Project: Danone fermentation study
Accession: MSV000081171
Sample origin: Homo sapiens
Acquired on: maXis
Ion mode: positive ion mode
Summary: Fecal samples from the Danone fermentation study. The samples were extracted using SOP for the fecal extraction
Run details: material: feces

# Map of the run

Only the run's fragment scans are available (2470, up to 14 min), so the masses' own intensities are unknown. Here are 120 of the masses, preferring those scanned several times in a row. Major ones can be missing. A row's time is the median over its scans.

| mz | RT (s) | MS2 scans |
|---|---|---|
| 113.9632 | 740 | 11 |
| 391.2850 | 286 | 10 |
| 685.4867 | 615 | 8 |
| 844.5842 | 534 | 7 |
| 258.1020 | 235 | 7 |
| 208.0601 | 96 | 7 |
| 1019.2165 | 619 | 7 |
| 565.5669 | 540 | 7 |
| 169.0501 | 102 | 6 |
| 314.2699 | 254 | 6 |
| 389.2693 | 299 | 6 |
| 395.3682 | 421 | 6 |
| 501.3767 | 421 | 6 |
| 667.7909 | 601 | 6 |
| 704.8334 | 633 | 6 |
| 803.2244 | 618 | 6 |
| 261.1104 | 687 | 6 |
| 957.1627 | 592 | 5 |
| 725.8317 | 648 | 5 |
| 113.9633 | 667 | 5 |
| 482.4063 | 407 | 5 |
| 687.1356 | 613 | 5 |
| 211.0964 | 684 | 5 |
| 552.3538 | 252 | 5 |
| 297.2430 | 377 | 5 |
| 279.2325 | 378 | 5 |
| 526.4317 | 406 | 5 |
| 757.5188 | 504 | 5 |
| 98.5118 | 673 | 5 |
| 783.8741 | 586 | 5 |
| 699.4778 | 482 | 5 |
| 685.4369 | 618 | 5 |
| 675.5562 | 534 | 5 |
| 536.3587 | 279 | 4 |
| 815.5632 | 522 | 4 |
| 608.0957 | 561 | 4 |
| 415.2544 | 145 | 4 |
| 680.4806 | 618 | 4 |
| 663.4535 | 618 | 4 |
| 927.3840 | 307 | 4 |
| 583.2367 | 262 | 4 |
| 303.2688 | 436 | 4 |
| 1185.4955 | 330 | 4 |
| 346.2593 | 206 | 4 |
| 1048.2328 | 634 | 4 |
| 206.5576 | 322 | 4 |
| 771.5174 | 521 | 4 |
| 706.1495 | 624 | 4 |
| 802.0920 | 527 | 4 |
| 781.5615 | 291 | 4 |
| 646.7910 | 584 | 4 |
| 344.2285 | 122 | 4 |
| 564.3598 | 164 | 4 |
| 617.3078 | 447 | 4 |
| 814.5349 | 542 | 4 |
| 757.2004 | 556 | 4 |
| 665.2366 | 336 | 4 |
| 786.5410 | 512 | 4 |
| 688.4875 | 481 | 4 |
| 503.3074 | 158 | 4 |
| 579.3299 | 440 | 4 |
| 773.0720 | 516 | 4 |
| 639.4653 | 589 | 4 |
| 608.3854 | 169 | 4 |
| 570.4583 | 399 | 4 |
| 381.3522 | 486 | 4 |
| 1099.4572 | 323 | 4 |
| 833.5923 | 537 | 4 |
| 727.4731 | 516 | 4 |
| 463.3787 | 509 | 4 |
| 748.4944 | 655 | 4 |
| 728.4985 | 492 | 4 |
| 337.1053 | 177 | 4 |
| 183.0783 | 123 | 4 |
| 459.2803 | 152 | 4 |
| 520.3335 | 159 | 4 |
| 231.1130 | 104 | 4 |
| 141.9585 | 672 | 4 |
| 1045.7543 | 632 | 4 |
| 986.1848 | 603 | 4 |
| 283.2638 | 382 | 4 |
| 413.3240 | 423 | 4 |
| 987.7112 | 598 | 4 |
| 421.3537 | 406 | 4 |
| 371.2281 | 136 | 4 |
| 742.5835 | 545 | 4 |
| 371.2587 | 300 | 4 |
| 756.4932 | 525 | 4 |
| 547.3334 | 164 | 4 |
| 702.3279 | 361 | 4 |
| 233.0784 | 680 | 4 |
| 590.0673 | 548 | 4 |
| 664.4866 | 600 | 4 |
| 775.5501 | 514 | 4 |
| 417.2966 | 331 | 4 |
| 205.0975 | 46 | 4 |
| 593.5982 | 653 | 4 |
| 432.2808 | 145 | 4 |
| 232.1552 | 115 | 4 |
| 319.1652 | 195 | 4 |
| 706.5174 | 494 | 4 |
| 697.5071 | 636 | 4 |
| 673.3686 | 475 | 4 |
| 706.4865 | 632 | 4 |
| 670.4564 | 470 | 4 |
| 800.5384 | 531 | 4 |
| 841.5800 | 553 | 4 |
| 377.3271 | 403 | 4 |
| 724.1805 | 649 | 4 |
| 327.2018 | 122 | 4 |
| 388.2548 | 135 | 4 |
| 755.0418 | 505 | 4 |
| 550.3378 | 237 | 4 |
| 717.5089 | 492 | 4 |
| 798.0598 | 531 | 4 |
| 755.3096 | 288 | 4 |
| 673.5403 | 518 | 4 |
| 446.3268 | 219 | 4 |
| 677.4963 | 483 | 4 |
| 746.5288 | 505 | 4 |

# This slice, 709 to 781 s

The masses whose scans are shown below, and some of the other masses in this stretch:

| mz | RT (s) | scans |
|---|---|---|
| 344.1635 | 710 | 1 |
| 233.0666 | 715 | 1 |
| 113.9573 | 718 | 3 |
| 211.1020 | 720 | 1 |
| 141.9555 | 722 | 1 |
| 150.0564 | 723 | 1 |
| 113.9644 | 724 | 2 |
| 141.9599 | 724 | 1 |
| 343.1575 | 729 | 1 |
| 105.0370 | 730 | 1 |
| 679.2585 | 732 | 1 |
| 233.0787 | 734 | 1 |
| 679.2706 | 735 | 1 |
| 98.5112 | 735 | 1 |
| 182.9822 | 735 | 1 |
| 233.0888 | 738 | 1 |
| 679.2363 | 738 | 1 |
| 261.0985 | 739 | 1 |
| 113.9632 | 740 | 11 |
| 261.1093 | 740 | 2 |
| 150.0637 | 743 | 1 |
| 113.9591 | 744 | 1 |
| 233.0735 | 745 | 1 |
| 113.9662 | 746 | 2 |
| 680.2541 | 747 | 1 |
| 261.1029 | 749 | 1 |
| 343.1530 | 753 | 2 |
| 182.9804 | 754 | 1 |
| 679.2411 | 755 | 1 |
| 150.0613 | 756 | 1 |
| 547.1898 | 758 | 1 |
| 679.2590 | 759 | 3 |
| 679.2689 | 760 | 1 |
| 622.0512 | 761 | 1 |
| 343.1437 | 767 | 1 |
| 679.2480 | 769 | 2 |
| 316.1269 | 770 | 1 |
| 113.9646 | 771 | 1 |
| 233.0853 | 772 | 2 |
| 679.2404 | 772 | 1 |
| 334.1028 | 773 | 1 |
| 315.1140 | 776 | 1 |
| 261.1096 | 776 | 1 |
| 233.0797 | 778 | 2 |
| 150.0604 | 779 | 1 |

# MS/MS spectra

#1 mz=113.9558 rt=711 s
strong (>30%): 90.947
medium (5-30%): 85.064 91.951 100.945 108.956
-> Likely inorganic or metal-containing ion. A better scan would help confirm this. Confidence 0.63.

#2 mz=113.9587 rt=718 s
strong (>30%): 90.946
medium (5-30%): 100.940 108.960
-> Likely inorganic or metal-containing ion. A better scan would help confirm this. Confidence 0.58.

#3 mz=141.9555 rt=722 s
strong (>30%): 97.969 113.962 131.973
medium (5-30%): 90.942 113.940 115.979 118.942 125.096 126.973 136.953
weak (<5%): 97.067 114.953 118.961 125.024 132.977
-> Likely inorganic or metal-containing ion. Confidence 0.80.

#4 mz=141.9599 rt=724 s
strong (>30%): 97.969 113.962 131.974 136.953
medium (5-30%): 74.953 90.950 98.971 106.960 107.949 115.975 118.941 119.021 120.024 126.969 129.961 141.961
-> Likely inorganic or metal-containing ion. Confidence 0.80.

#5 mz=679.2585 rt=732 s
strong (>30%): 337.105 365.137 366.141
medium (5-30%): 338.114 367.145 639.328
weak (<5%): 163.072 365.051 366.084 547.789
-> Ranked ion formulas (unconfirmed): C31H44NaO15+ 0.08.

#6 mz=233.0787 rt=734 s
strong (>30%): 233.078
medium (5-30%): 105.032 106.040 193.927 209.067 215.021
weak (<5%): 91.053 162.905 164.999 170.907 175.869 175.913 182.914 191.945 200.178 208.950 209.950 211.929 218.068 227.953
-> Ion formula probably C11H14NaO4+. A better scan would help confirm this.

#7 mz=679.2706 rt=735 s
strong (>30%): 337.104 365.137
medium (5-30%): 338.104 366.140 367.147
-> Ion formula probably C35H44NaO12+. A better scan would help confirm this. Confidence 0.64.
Peak formulas, by exact mass:
- 337.104 = C18H18NaO5+
- 367.147 = C29H19+

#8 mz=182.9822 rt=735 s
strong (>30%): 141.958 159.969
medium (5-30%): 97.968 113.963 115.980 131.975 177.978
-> Likely inorganic or metal-containing ion. Confidence 0.80.

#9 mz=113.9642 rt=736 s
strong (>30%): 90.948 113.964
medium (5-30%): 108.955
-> Likely iron adduct ion: FeC2H4NO+. Confidence 0.92.

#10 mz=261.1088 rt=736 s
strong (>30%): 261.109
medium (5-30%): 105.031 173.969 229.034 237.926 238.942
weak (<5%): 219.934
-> Ion formula probably C13H18NaO4+. This ion alone may not settle the call.

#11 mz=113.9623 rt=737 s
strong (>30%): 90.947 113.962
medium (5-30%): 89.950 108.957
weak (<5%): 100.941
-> Likely inorganic or metal-containing ion. A better scan would help confirm this. Confidence 0.66.

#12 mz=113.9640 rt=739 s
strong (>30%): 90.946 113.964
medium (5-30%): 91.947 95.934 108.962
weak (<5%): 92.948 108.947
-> Likely inorganic or metal-containing ion. Confidence 0.80.

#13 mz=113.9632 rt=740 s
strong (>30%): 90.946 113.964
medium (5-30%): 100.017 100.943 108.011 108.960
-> Likely inorganic or metal-containing ion. Confidence 0.80.

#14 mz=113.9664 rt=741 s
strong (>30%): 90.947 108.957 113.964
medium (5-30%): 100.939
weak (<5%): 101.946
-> Likely inorganic or metal-containing ion. A better scan would help confirm this. Confidence 0.78.

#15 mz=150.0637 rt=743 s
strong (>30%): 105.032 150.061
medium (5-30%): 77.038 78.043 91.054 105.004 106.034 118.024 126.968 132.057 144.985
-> The ion is C9H9O2+. What was isolated is the M+1 isotope of that ion.

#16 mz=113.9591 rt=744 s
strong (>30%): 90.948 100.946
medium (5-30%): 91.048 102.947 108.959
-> Likely inorganic or metal-containing ion. Confidence 0.80.

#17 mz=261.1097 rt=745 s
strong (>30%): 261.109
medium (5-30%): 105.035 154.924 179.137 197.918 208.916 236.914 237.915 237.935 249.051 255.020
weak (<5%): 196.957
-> The ion is C13H18NaO4+. This ion alone may not settle the call.

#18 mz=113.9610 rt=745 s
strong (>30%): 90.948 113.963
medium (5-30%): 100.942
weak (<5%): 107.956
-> Likely inorganic or metal-containing ion. A better scan would help confirm this. Confidence 0.56.

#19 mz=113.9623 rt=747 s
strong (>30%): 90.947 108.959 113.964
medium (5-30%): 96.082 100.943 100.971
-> Likely inorganic or metal-containing ion. A better scan would help confirm this. Confidence 0.71.

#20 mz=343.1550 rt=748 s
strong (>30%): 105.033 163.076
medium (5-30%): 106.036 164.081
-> Likely Di(propylene glycol) dibenzoate, CC(COCC(C)OC(=O)c1ccccc1)OC(=O)c1ccccc1 or a close isomer (C20H22O5, [M+H]+). A better scan would help confirm this. Confidence 0.73.
Peak formulas, by exact mass:
- 105.033 = C7H5O+
- 163.076 = C10H11O2+
Ranked candidates for C20H22O5 [M+H]+:
- Di(propylene glycol) dibenzoate, CC(COCC(C)OC(=O)c1ccccc1)OC(=O)c1ccccc1, p=0.40
- 2-(2-benzoyloxypropoxy)propyl benzoate, CC(COC(=O)c1ccccc1)OCC(C)OC(=O)c1ccccc1, p=0.09
- 3-(3-benzoyloxypropoxy)propyl benzoate, O=C(OCCCOCCCOC(=O)c1ccccc1)c1ccccc1, p=0.08
- 2-(1-benzoyloxypropan-2-yloxy)propyl benzoate, CC(COC(=O)c1ccccc1)OC(C)COC(=O)c1ccccc1, p=0.07
- other, p=0.36

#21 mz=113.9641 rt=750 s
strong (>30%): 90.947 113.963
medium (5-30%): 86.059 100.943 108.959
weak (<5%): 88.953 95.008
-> Likely inorganic or metal-containing ion. Confidence 0.80.

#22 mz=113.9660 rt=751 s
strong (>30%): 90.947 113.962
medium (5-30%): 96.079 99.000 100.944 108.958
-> Likely iron adduct ion: FeC2H4NO+. Confidence 0.96.

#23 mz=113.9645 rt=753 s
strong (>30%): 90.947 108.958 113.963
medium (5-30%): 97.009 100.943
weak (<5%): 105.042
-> Likely iron adduct ion: FeC2H4NO+. Confidence 0.96.

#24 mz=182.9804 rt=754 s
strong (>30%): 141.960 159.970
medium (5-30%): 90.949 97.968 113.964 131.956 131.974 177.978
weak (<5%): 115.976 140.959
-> Likely inorganic or metal-containing ion. Confidence 0.80.

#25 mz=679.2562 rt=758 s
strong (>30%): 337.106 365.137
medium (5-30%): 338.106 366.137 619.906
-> Ranked ion formulas (unconfirmed): C31H44NaO15+ 0.11.

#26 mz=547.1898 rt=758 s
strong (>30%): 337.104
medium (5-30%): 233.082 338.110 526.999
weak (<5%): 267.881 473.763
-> Ion formula probably C30H31N2O6S+. Confidence 0.59.
Peak formulas, by exact mass:
- 233.082 = C13H13O4+
- 337.104 = C24H17S+

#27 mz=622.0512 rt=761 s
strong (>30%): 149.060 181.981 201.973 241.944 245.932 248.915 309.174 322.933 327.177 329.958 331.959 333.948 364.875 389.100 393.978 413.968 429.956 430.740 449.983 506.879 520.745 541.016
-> Likely inorganic or metal-containing ion. Confidence 0.65.

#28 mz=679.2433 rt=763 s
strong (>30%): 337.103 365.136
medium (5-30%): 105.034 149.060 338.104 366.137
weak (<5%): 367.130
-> Ion formula probably C35H35N8O5S+. A better scan would help confirm this. Confidence 0.67.
Peak formulas, by exact mass:
- 105.034 = C7H5O+
- 337.103 = C8H17N8O5S+
- 366.137 = C18H24NO5S+
Ranked candidates for C35H34N8O5S [M+H]+:
- [C-]#[N+]C(=Cc1cc2c(s1)-c1ccc(N(C)CCOC(=O)NCc3ccc(COc4nc(N)nc5nc[nH]c45)cc3)cc1C2(C)C)C(=O)OC, p=0.21
- COC(=O)C(C#N)=Cc1cc2c(s1)-c1ccc(N(C)CCOC(=O)NCc3ccc(COc4nc(N)nc5nc[nH]c45)cc3)cc1C2(C)C, p=0.10
- other, p=0.69

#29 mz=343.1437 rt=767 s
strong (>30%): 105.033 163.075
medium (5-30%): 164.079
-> Ranked ion formulas (unconfirmed): C14H23N4O4S+ 0.19.

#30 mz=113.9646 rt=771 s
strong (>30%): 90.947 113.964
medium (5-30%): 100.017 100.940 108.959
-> Likely iron adduct ion: FeC2H4NO+. Confidence 0.96.

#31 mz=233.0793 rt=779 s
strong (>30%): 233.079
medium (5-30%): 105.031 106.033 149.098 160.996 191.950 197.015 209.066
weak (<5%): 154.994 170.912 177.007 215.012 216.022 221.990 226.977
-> Ion formula probably C11H14NaO4+. A better scan would help confirm this.

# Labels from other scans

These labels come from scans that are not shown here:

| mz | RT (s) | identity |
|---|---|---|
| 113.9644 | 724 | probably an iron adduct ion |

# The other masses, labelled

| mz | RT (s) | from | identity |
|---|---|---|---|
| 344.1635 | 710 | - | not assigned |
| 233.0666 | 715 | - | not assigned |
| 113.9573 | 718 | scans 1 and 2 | probably an inorganic or metal-containing ion |
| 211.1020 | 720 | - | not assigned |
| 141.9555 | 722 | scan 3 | probably an inorganic or metal-containing ion |
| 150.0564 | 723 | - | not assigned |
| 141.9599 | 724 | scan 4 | probably an inorganic or metal-containing ion |
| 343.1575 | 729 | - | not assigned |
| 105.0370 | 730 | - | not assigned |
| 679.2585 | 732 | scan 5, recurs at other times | not assigned (perhaps background, or a peak's tail) |
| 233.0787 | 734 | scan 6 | tentatively C11H14NaO4+ |
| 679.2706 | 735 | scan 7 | tentatively C35H44NaO12+ |
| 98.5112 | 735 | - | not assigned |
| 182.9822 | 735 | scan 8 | probably an inorganic or metal-containing ion |
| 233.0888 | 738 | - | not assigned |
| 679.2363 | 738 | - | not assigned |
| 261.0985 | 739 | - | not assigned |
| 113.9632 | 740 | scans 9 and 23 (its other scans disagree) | probably an iron adduct ion |
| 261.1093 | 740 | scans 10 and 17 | tentatively C13H18NaO4+ |
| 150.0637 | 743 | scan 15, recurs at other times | perhaps an isotope peak of C9H9O2+ (perhaps background, or a peak's tail) |
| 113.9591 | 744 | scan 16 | probably an inorganic or metal-containing ion |
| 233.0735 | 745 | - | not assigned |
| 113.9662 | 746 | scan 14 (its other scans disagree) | probably an inorganic or metal-containing ion |
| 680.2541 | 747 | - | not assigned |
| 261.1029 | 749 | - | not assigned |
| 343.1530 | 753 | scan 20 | likely Di(propylene glycol) dibenzoate or an isomer, C20H22O5 [M+H]+, usually a lab contaminant |
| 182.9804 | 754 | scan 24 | probably an inorganic or metal-containing ion |
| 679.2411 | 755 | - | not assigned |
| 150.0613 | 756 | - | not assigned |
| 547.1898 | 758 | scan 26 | tentatively C30H31N2O6S+ |
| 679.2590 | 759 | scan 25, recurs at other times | not assigned (perhaps background, or a peak's tail) |
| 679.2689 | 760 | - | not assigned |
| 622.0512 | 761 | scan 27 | probably an inorganic or metal-containing ion |
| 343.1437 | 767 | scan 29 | not assigned |
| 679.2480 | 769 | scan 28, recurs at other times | tentatively C35H35N8O5S+ (perhaps background, or a peak's tail) |
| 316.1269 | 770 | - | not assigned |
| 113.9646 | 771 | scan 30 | probably an iron adduct ion |
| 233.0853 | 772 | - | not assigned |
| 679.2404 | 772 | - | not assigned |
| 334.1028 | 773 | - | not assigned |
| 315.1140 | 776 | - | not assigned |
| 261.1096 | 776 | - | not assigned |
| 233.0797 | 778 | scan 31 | tentatively C11H14NaO4+ |
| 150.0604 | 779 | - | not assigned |